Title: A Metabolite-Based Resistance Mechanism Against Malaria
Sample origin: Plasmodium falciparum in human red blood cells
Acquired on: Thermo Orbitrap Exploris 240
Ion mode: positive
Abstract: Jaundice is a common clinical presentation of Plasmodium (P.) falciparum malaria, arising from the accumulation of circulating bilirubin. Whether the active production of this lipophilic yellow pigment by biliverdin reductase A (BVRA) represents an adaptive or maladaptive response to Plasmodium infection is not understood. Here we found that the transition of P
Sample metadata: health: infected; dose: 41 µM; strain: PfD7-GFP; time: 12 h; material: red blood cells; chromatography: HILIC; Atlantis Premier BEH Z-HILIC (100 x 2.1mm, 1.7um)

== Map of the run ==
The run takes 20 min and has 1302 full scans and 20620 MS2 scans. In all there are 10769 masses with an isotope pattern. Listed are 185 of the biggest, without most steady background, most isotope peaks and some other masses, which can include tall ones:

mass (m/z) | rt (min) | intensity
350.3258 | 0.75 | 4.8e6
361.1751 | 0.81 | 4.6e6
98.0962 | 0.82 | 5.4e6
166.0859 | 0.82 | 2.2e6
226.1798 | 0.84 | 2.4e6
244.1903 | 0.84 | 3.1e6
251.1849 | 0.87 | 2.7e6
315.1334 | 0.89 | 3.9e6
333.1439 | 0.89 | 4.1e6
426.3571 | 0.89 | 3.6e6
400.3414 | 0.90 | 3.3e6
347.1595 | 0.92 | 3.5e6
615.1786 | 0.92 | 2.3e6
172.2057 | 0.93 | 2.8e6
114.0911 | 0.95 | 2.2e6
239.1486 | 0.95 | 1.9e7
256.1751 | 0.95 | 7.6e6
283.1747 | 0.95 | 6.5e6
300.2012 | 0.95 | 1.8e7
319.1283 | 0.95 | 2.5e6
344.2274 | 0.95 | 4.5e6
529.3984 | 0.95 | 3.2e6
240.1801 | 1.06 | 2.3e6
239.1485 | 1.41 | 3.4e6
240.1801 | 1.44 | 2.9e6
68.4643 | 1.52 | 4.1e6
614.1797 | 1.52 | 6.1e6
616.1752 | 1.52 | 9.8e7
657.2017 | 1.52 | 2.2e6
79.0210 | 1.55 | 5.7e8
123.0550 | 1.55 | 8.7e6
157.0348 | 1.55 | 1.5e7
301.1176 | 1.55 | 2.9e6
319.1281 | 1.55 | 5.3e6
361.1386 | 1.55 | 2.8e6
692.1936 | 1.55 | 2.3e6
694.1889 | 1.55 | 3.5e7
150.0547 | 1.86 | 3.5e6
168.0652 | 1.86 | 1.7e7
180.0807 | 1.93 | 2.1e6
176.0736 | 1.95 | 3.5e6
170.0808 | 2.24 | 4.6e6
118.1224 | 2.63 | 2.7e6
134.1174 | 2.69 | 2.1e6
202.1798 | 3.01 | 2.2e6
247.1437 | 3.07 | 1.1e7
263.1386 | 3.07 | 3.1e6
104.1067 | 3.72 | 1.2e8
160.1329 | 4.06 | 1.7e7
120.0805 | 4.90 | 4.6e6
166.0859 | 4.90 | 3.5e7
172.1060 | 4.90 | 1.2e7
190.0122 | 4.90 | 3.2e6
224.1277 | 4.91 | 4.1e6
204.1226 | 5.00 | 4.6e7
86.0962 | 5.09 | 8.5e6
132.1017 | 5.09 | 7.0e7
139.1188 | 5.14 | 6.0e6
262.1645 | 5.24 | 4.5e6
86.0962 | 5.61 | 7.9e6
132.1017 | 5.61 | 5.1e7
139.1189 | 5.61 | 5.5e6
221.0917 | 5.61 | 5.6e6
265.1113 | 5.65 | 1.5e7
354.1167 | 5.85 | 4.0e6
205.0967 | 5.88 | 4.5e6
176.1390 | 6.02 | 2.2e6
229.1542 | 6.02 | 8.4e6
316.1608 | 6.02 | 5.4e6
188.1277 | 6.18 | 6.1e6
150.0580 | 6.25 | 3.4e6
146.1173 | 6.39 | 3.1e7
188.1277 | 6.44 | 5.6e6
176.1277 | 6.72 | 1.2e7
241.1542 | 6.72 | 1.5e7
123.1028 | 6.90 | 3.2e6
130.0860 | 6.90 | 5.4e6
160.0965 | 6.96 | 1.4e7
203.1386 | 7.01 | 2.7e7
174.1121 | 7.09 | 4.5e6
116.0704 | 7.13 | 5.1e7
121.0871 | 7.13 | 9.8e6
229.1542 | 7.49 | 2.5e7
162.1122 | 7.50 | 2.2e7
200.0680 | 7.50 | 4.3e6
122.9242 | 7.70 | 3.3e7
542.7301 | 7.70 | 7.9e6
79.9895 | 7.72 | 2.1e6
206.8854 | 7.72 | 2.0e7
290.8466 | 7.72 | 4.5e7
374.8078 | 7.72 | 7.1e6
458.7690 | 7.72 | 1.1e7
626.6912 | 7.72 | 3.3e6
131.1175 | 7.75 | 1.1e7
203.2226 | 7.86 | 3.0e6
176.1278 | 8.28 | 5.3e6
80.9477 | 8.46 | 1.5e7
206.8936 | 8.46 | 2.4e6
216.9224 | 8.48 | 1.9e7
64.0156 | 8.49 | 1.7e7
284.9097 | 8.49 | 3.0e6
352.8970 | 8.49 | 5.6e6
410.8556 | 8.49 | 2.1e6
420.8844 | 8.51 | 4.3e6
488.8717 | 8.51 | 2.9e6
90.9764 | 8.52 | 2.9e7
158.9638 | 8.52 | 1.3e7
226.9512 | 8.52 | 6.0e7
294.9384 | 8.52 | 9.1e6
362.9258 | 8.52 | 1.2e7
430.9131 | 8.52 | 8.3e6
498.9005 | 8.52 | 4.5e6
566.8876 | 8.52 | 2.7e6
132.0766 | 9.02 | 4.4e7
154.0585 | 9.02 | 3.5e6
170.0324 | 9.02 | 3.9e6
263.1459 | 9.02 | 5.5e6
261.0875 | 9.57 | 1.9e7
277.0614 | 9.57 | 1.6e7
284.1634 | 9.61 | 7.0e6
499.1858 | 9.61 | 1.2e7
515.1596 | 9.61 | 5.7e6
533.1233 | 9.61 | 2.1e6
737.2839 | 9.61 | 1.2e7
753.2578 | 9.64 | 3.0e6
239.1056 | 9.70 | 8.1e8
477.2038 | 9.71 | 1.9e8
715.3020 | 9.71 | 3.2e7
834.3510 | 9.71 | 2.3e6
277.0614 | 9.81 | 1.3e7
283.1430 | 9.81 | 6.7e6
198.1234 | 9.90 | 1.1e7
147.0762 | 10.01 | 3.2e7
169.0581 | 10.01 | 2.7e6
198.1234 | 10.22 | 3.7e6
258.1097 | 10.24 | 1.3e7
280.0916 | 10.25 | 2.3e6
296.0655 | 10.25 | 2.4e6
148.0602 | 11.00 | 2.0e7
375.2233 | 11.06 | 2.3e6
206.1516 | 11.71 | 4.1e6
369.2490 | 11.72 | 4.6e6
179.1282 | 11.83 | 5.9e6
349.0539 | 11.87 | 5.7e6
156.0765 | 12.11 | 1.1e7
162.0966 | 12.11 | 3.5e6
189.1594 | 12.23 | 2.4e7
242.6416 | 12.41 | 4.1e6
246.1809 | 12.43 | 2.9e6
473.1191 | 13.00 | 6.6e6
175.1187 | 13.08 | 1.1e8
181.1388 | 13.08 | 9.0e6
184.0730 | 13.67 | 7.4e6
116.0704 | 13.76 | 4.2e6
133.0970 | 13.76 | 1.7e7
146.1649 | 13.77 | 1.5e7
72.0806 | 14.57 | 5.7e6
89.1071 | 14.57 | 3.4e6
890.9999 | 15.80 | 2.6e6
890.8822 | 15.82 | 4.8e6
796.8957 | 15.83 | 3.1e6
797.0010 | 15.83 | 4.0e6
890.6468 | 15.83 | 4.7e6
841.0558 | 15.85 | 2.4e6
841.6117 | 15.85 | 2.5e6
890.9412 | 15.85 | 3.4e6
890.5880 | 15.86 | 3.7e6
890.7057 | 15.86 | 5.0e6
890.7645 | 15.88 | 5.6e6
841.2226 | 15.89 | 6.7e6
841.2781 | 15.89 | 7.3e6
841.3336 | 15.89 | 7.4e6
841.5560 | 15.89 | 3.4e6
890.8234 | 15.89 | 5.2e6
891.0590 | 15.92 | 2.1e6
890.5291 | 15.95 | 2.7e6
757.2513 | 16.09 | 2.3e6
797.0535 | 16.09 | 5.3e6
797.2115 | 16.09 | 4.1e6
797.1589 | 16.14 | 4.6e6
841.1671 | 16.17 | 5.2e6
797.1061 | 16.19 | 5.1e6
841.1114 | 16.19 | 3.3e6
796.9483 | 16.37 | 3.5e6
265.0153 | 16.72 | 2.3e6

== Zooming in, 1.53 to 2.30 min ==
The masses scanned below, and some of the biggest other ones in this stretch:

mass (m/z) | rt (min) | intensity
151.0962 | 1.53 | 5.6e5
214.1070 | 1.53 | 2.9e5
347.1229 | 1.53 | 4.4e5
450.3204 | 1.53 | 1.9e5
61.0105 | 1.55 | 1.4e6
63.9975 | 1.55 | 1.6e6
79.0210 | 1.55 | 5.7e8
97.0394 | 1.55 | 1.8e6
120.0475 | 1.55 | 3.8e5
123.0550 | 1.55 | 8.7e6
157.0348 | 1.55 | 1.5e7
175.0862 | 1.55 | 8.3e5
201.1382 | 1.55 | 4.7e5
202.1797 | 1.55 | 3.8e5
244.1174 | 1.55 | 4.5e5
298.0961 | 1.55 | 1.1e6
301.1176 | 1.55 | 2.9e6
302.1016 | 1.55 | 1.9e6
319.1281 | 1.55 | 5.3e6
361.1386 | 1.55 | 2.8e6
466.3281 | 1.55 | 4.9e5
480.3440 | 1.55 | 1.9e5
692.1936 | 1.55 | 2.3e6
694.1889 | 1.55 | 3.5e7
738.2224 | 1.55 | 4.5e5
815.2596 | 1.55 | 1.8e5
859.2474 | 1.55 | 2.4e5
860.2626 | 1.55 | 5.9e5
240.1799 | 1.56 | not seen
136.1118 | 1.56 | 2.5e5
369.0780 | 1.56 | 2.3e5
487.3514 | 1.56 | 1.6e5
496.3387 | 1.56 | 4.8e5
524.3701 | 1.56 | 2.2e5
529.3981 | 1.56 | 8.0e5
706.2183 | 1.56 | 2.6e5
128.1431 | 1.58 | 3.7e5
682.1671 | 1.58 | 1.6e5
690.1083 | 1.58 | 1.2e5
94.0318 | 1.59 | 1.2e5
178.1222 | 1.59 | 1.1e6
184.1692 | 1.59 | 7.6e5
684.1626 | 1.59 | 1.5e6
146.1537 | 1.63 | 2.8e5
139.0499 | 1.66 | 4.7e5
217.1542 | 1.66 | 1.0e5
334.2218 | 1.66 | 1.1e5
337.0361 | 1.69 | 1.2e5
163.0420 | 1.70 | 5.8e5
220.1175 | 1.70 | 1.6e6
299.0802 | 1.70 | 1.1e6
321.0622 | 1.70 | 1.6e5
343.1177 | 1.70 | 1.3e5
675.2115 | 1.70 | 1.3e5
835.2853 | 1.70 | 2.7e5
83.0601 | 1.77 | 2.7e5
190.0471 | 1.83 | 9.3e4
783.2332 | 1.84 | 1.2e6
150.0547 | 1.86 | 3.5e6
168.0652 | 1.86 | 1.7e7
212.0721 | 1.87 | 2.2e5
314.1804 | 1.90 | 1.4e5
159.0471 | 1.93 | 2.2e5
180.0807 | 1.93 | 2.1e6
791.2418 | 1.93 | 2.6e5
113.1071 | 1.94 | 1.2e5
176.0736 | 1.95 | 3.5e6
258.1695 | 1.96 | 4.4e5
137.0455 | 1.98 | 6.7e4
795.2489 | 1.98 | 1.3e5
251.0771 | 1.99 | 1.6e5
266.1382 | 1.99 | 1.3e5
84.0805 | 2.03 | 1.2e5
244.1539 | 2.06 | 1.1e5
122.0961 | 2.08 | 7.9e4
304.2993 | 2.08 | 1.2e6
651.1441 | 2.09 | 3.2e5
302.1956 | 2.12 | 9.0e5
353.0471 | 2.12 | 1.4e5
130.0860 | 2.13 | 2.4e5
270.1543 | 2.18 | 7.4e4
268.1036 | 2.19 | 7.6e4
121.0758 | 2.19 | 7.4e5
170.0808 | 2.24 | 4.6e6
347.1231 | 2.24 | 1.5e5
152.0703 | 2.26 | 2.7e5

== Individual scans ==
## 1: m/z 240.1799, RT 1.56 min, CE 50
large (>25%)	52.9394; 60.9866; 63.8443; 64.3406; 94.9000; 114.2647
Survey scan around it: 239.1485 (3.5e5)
Ion formula probably C10H26NO5+. A better scan would help confirm this. Some main peaks are unassigned, so the spectrum may be mixed.

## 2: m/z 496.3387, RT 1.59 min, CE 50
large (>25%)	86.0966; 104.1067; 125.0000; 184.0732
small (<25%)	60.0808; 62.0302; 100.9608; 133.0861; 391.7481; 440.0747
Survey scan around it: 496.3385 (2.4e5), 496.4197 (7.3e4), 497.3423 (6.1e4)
Peaks explained: 184.0732 C5H15NO4P+, 104.1067 C5H14NO+. Lipid: LPC 16:0 (C24H50NO7P, [M+H]+).

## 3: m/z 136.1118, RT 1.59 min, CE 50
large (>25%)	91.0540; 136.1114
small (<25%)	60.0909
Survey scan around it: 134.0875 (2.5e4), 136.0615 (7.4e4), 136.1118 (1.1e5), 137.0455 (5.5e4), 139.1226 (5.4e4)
Mass differences fit C2H7N to 91.0540. The ion is C9H14N+. A better scan would help confirm this.

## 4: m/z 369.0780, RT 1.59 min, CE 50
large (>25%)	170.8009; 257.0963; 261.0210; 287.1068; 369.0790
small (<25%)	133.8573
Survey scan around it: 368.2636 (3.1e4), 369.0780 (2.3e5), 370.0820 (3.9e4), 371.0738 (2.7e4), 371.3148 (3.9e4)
Candidate ion formulas, none certain: C20H17O5S+, score 0.25. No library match.

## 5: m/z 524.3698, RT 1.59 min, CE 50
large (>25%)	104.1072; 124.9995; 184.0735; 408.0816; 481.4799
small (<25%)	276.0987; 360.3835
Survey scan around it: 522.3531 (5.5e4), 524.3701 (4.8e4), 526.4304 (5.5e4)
Fragments: 184.0735 C5H15NO4P+, 124.9995 C2H6O4P+, 104.1072 C5H14NO+. lysophosphatidylcholine; LPC 18:0; C26H54NO7P; [M+H]+. The spectrum gives chain length, not branching or attachment site.

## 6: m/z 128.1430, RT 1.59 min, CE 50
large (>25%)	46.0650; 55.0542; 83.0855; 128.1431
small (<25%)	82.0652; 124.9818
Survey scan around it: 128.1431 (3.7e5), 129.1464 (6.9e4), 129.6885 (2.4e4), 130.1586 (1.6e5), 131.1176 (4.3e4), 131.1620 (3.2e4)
Likely formula C8H17N ([M+H]+, ion C8H18N+).
Possible structures for C8H17N [M+H]+ (probability): N,N-Dimethylcyclohexanamine, CN(C)C1CCCCC1 (0.30); N-Ethylcyclohexylamine, CCNC1CCCCC1 (0.08); not listed (0.62)

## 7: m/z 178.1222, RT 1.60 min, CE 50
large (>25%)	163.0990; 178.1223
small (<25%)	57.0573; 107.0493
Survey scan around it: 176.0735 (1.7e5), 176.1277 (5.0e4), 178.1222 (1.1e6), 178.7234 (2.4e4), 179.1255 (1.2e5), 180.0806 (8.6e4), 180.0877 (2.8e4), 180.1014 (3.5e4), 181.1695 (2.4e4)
The ion is C11H16NO+.

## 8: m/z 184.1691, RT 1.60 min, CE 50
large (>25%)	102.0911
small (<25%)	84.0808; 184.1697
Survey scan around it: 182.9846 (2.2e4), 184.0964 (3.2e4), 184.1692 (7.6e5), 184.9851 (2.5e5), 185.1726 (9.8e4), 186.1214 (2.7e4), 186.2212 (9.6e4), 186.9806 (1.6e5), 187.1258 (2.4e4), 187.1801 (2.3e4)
Assigned ions: 102.0911 C5H12NO+, 84.0808 C5H10N+. The ion is C11H22NO+.

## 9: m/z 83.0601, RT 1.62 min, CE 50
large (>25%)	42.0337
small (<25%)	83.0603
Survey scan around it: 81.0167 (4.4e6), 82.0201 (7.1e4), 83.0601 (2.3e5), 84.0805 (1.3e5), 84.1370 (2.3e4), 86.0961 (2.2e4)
The ion is C4H7N2+.

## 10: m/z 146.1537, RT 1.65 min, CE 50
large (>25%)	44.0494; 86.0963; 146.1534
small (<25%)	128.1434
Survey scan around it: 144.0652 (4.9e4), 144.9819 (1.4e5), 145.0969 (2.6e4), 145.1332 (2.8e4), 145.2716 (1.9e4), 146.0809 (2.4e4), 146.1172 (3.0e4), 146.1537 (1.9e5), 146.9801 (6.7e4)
Likely formula C8H19NO ([M+H]+, ion C8H20NO+).
Possible structures for C8H19NO [M+H]+ (probability): N,N-dibutylhydroxylamine, CCCCN(O)CCCC (0.07); 4-(butylamino)butan-2-ol, CCCCNCCC(C)O (0.06); not listed (0.87)

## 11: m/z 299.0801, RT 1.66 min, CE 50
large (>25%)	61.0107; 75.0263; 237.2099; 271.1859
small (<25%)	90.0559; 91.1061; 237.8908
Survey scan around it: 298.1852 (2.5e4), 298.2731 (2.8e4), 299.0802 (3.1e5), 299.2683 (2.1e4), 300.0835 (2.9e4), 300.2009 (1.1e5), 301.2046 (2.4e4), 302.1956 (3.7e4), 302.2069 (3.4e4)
Assigned product ions: 75.0263 C3H7S+, 61.0107 C2H5S+. Likely 5'-Methylthioinosine, CSCC1OC(n2cnc3c(=O)[nH]cnc32)C(O)C1O (C11H14N4O4S, [M+H]+).
Possible structures for C11H14N4O4S [M+H]+ (probability): 5'-Methylthioinosine, CSCC1OC(n2cnc3c(=O)[nH]cnc32)C(O)C1O (0.76); not listed (0.24)

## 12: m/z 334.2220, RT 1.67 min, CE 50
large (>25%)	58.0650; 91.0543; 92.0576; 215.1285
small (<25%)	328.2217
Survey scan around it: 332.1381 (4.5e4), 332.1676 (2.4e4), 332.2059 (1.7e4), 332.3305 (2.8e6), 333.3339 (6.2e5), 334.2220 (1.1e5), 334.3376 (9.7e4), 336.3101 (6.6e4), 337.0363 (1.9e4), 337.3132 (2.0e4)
Ion formula probably C16H32NO6+. Another ion of the same compound would help confirm this.

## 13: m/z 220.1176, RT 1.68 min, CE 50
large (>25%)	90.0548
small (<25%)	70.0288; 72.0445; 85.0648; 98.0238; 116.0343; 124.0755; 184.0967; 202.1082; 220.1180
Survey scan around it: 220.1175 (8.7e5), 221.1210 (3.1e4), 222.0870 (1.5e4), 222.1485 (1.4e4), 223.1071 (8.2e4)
Peaks explained: 184.0967 C9H14NO3+, 124.0755 C7H10NO+, 90.0548 C3H8NO2+. pantothenic acid, C9H17NO5, [M+H]+, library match (level 2). SMILES CC(C)(CO)C(O)C(=O)NCCC(=O)O

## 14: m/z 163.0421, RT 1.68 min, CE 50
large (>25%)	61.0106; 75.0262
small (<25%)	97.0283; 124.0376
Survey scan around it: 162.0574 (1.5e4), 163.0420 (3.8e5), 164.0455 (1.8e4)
[M+H]+ of C6H10O3S; best candidate, uncertain: 5-methylsulfanyl-3-oxopentanoic acid, CSCCC(=O)CC(=O)O.
Possible structures for C6H10O3S [M+H]+ (probability): 5-methylsulfanyl-3-oxopentanoic acid, CSCCC(=O)CC(=O)O (0.55); 1,2-dihydroxy-5-(methylthio)pent-1-en-3-one, CSCCC(=O)C(O)=CO (0.13); not listed (0.32)

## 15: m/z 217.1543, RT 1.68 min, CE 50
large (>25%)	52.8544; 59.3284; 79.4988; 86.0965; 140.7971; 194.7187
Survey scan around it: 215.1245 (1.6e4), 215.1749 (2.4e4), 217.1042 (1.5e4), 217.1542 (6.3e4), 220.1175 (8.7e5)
The ion is C10H21N2O3+. A better scan would help confirm this. Some main peaks are unassigned, so the spectrum may be mixed.

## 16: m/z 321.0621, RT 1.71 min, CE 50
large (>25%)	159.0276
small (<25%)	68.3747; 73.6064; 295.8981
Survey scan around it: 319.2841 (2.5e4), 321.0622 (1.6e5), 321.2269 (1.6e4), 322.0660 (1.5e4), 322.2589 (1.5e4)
Elutes with scan 11, and the two masses fit one molecule, C11H14N4O4S, as [M+H]+ there and [M+Na]+ here. [M+Na]+ of C11H14N4O4S; best candidate, uncertain: 5'-Methylthioinosine, CSCC1OC(n2cnc3c(=O)[nH]cnc32)C(O)C1O. Another ion of the same compound would help confirm this.

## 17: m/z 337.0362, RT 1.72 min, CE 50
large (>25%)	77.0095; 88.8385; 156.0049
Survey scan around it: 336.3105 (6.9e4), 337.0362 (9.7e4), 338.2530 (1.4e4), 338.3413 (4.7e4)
Elutes with scan 11, and together they fit one molecule, C11H14N4O4S, as [M+H]+ there and [M+K]+ here. That would make the ion C11H14KN4O4S+.

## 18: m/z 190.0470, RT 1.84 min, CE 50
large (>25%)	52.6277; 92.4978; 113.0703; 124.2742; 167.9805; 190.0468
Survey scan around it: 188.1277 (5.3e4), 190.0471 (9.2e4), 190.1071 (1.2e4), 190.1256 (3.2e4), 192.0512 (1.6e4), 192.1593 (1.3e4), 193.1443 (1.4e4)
The ion is C8H9NNaO3+. Another ion of the same compound would help confirm this. Some main peaks are unassigned, so the spectrum may be mixed.

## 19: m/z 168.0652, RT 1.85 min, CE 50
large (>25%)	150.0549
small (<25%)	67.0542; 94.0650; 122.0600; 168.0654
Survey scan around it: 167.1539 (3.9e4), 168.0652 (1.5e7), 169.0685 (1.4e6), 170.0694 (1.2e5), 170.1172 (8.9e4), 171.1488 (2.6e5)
Likely formula C8H9NO3 ([M+H]+, ion C8H10NO3+).
Possible structures for C8H9NO3 [M+H]+ (probability): Pyridoxal, Cc1ncc(CO)c(C=O)c1O (0.15); not listed (0.85)

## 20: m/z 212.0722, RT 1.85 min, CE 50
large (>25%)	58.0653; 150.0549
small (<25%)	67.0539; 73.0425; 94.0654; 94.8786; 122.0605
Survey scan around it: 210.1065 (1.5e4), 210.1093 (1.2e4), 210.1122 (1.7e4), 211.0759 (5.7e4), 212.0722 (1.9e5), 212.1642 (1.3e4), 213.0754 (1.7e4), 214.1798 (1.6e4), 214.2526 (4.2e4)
Low-mass fragments fit 67.0539 C5H7+, 58.0653 C3H8N+. No formula scored well. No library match.

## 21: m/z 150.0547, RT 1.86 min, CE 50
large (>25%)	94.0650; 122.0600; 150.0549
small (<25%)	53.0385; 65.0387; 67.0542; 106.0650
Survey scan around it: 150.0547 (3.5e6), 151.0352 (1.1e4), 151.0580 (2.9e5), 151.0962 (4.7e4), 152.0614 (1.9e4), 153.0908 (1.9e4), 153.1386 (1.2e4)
Appears at about the same time as scan 19, and together they fit one molecule, C8H9NO3, as [M+H]+ there and [M+H-H2O]+ here. So this ion is probably C8H8NO2+.

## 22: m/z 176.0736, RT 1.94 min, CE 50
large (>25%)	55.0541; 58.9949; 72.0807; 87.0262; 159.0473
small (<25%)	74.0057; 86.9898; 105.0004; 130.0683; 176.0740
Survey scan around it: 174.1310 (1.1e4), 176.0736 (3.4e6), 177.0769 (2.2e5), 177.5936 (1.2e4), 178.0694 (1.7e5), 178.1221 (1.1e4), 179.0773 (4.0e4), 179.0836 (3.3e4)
Fragment formulas: 159.0473 C7H11O2S+, 87.0262 C4H7S+, 58.9949 C2H3S+, 55.0541 C4H7+. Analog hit: S-allyl-L-cysteine | C=CCSCC(N)C(=O)O | [M+H]+ | delta +14.0157 | +CH2. (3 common, 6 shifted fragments) Likely C7H13NO2S, observed as [M+H]+. Treat the relationship as a lead only.

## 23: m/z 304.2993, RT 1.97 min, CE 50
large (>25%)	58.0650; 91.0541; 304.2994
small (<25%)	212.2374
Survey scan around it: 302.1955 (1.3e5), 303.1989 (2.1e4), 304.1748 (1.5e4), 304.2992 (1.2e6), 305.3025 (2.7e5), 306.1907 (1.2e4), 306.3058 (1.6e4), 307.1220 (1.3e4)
The ion is C21H38N+.

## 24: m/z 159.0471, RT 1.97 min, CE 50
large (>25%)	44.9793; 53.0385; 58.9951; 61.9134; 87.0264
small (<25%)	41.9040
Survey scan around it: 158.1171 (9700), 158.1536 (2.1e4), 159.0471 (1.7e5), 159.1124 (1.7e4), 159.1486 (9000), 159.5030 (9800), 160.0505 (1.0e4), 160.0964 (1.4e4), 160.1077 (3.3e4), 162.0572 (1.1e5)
Comes out with scan 22, and together they fit one molecule, C7H13NO2S, as [M+H]+ there and [M+H-NH3]+ here. So this ion is probably C7H11O2S+.
Possible structures for C7H10O2S [M+H]+ (probability): thiolan-3-yl prop-2-enoate, C=CC(=O)OC1CCSC1 (0.19); 2-(thiiran-2-yl)ethyl prop-2-enoate, C=CC(=O)OCCC1CS1 (0.18); 4-sulfanylidenebutyl prop-2-enoate, C=CC(=O)OCCCC=S (0.05); not listed (0.58)

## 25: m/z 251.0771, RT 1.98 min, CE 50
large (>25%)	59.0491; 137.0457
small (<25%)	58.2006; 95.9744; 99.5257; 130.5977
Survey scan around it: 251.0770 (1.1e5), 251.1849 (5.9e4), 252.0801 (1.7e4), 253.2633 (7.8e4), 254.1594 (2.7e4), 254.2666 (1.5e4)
Assigned product ions: 137.0457 C5H5N4O+, 59.0491 C3H7O+. Ion formula probably C10H11N4O4+.

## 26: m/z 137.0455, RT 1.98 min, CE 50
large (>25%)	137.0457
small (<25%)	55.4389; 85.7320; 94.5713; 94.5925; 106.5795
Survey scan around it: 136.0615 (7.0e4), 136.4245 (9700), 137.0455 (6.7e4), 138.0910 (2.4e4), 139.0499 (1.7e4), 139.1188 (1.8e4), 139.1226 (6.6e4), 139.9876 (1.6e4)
Ion formula probably C5H5N4O+. A better scan would help confirm this.

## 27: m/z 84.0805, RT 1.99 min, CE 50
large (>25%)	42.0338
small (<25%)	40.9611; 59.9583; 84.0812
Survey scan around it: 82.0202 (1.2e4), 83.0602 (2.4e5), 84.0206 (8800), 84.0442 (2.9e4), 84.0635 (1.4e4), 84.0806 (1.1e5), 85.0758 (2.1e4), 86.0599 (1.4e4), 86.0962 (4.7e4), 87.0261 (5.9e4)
The ion is C5H10N+. May be an in-source fragment.

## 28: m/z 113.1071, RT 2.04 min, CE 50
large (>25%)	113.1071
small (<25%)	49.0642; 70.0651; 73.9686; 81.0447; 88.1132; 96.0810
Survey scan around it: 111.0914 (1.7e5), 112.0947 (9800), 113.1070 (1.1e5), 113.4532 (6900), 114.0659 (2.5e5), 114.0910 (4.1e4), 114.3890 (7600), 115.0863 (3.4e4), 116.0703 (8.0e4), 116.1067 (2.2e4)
The ion is C6H13N2+.

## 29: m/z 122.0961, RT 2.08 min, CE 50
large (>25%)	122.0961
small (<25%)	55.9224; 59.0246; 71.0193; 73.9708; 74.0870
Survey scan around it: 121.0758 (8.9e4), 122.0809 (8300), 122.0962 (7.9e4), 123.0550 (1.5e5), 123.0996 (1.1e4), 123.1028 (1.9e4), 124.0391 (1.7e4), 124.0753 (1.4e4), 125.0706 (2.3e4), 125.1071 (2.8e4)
Ion formula probably C8H12N+.

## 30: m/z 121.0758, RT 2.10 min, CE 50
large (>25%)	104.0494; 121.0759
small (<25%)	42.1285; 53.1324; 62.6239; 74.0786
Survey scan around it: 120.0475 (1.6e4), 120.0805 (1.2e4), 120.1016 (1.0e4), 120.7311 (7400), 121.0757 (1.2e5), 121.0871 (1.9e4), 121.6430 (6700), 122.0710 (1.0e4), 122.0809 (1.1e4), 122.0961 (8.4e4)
Mass differences fit NH3 to 104.0494. The ion is C7H9N2+.
Possible structures for C7H8N2 [M+H]+ (probability): benzamidine, N=C(N)c1ccccc1 (0.15); not listed (0.85)

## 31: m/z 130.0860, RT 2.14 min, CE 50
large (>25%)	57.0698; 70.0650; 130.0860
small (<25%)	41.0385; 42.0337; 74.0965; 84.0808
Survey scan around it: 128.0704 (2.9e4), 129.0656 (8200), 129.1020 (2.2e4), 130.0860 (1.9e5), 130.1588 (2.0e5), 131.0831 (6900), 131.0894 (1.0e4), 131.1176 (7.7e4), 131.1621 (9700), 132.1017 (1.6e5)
Fragment formulas: 74.0965 C4H12N+, 70.0650 C4H8N+, 57.0698 C4H9+. Likely formula C6H11NO2 ([M+H]+, ion C6H12NO2+).
Possible structures for C6H11NO2 [M+H]+ (probability): O=C(O)CC1CCCN1 (0.05); Methyl D-prolinate, COC(=O)C1CCCN1 (0.05); not listed (0.90)

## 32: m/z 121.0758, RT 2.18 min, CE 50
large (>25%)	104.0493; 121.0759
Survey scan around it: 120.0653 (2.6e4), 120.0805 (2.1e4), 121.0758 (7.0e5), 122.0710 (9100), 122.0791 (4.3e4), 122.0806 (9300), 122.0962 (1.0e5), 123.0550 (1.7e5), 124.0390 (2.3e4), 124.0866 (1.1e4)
The ion is C7H9N2+.
Possible structures for C7H8N2 [M+H]+ (probability): benzamidine, N=C(N)c1ccccc1 (0.15); not listed (0.85)

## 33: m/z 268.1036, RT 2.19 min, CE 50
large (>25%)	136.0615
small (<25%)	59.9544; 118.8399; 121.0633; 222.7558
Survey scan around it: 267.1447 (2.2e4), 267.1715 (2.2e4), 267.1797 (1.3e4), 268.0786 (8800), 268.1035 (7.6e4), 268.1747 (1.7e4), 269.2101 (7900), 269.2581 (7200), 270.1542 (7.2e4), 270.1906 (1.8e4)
The ion is C10H14N5O4+.
Possible structures for C10H13N5O4 [M+H]+ (probability): 2-(hydroxymethyl)-5-(2-imino-1H-purin-9-yl)oxolane-3,4-diol, N=c1nc2c(c[nH]1)ncn2C1OC(CO)C(O)C1O (0.15); Adenosine, Nc1ncnc2c1ncn2C1OC(CO)C(O)C1O (0.06); 2-(6-aminopurin-9-yl)oxane-3,4,5-triol, Nc1ncnc2c1ncn2C1OCC(O)C(O)C1O (0.04); not listed (0.75)

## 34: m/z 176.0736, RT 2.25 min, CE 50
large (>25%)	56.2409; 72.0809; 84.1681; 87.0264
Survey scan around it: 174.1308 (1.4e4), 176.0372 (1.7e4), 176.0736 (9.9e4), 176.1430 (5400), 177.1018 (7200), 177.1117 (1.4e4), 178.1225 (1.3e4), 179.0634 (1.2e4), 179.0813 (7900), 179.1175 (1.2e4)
Likely formula C7H13NO2S ([M+H]+, ion C7H14NO2S+).
Possible structures for C7H13NO2S [M+H]+ (probability): 2,5,5-trimethylthiazolidine-4-carboxylic acid, CC1NC(C(=O)O)C(C)(C)S1 (0.14); 2-propyl-1,3-thiazolidine-4-carboxylic acid, CCCC1NC(C(=O)O)CS1 (0.06); 5,6-dimethylthiomorpholine-3-carboxylic acid, CC1NC(C(=O)O)CSC1C (0.04); not listed (0.76)

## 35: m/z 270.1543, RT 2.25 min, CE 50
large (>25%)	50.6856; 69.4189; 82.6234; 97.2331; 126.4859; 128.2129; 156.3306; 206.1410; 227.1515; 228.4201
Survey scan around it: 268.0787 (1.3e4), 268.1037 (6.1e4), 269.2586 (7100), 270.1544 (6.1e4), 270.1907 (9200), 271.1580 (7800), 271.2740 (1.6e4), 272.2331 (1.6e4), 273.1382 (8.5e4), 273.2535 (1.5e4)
Ion formula probably C10H24NO7+. Another ion of the same compound would help confirm this. Some main peaks are unassigned, so the spectrum may be mixed.

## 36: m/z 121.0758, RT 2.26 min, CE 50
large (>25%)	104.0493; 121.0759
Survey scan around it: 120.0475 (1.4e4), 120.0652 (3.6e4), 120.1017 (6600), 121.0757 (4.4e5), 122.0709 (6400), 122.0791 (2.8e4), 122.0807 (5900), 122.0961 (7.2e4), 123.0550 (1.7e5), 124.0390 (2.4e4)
Mass differences fit NH3 to 104.0493. The ion is C7H9N2+. A better scan would help confirm this.
Possible structures for C7H8N2 [M+H]+ (probability): benzamidine, N=C(N)c1ccccc1 (0.23); not listed (0.77)

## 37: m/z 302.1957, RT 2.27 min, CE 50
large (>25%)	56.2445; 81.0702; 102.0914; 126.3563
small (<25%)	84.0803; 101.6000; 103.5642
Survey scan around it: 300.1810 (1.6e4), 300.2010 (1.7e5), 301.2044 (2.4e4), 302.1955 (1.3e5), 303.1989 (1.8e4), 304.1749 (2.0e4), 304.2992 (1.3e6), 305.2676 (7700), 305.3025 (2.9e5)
Likely formula C15H27NO5 ([M+H]+, ion C15H28NO5+).

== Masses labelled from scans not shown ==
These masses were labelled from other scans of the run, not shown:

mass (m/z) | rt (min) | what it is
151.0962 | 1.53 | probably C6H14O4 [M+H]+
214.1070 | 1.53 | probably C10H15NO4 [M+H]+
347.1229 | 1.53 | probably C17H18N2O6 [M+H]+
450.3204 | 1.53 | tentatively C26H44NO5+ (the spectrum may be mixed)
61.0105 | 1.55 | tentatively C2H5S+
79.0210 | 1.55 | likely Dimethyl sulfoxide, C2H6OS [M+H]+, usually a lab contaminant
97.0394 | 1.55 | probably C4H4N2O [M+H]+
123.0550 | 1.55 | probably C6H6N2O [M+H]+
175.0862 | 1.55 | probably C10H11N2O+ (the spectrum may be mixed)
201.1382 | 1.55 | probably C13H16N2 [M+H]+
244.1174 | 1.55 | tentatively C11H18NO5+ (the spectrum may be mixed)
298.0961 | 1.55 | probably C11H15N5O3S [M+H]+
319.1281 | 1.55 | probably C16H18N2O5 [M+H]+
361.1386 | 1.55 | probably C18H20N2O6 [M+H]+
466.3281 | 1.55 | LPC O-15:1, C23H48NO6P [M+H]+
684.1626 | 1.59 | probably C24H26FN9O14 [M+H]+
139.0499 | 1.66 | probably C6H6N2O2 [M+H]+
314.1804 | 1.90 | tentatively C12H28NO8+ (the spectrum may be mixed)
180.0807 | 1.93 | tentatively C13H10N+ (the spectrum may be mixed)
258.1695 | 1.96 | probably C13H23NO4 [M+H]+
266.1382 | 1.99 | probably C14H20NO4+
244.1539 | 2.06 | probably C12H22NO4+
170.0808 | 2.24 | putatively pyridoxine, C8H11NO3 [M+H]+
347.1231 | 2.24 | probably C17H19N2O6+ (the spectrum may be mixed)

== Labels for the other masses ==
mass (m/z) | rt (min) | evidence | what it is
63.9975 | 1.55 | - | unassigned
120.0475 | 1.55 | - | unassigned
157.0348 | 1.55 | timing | probably [2M+H]+ of the molecule that gives 79.0210 (likely Dimethyl sulfoxide), usually a lab contaminant
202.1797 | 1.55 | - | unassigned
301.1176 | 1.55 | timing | probably [M+H-H2O]+ of the molecule that gives 319.1281 (C16H18N2O5)
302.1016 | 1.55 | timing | probably [M+H-NH3]+ of the molecule that gives 319.1281 (C16H18N2O5)
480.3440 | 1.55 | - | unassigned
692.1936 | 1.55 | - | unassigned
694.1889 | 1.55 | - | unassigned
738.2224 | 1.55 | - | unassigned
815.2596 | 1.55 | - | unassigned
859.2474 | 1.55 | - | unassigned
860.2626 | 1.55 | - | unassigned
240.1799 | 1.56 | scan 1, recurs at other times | tentatively C10H26NO5+ (the spectrum may be mixed) (not in the survey scan, so doubtful) (perhaps background, or a peak's tail)
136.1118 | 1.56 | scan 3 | probably C9H14N+
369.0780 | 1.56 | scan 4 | unassigned
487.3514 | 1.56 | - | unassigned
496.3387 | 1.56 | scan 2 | LPC 16:0, C24H50NO7P [M+H]+
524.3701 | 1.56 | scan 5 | LPC 18:0, C26H54NO7P [M+H]+
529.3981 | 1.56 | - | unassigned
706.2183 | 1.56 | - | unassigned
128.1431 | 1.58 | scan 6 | probably C8H17N [M+H]+
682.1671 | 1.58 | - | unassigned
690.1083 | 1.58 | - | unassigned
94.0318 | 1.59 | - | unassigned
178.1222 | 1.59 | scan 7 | C11H16NO+
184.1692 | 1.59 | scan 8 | C11H22NO+
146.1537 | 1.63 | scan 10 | probably C8H19NO [M+H]+
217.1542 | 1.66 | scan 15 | probably C10H21N2O3+ (the spectrum may be mixed)
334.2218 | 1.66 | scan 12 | tentatively C16H32NO6+
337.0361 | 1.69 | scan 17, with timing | probably [M+K]+ of the molecule that gives 299.0802 (likely 5'-Methylthioinosine)
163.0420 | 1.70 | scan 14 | tentatively 5-methylsulfanyl-3-oxopentanoic acid, C6H10O3S [M+H]+
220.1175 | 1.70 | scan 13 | putatively pantothenic acid, C9H17NO5 [M+H]+
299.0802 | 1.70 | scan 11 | likely 5'-Methylthioinosine, C11H14N4O4S [M+H]+
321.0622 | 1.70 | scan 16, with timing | probably [M+Na]+ of the molecule that gives 299.0802 (likely 5'-Methylthioinosine)
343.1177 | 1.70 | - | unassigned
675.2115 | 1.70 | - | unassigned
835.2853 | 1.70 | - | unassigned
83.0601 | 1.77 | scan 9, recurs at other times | C4H7N2+ (perhaps background, or a peak's tail)
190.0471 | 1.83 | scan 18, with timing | probably [M+Na]+ of the molecule that gives 168.0652 (C8H9NO3)
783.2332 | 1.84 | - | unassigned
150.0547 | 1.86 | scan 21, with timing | probably [M+H-H2O]+ of the molecule that gives 168.0652 (C8H9NO3)
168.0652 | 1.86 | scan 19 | probably C8H9NO3 [M+H]+
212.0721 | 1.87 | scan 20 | unassigned
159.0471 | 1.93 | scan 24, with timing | probably [M+H-NH3]+ of the molecule that gives 176.0736 (C7H13NO2S)
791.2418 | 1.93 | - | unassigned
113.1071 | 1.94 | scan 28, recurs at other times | C6H13N2+ (perhaps background, or a peak's tail)
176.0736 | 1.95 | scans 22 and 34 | probably C7H13NO2S [M+H]+
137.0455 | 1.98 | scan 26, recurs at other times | tentatively C5H5N4O+ (perhaps background, or a peak's tail)
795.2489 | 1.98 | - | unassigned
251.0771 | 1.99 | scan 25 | tentatively C10H11N4O4+
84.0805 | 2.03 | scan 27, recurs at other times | C5H10N+ (perhaps background, or a peak's tail)
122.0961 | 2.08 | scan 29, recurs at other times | tentatively C8H12N+ (perhaps background, or a peak's tail)
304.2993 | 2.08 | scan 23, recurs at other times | C21H38N+ (perhaps background, or a peak's tail)
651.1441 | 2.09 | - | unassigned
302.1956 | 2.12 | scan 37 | probably C15H27NO5 [M+H]+
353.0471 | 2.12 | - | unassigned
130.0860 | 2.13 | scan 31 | probably C6H11NO2 [M+H]+
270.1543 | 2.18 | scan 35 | tentatively C10H24NO7+ (the spectrum may be mixed)
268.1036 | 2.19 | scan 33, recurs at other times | C10H14N5O4+ (perhaps background, or a peak's tail)
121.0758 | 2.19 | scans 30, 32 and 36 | C7H9N2+
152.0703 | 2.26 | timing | probably [M+H-H2O]+ of the molecule that gives 170.0808 (putatively pyridoxine)

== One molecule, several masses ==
- At 1.55 min, 2 masses probably come from one molecule, likely Dimethyl sulfoxide (C2H6OS), usually a lab contaminant: 79.0210 [M+H]+ and 157.0348 [2M+H]+.
- At 1.55 min, 3 masses probably come from one molecule, C16H18N2O5: 319.1281 [M+H]+, 301.1176 [M+H-H2O]+ and 302.1016 [M+H-NH3]+.
- At 1.70 min, 3 masses probably come from one molecule, likely 5'-Methylthioinosine (C11H14N4O4S): 299.0802 [M+H]+, 321.0622 [M+Na]+ and 337.0361 [M+K]+.
- At 1.86 min, 3 masses probably come from one molecule, C8H9NO3: 168.0652 [M+H]+, 190.0471 [M+Na]+ and 150.0547 [M+H-H2O]+.
- At 1.95 min, 2 masses probably come from one molecule, C7H13NO2S: 176.0736 [M+H]+ and 159.0471 [M+H-NH3]+.
- At 2.24 min, 2 masses probably come from one molecule, putatively pyridoxine (C8H11NO3): 170.0808 [M+H]+ and 152.0703 [M+H-H2O]+.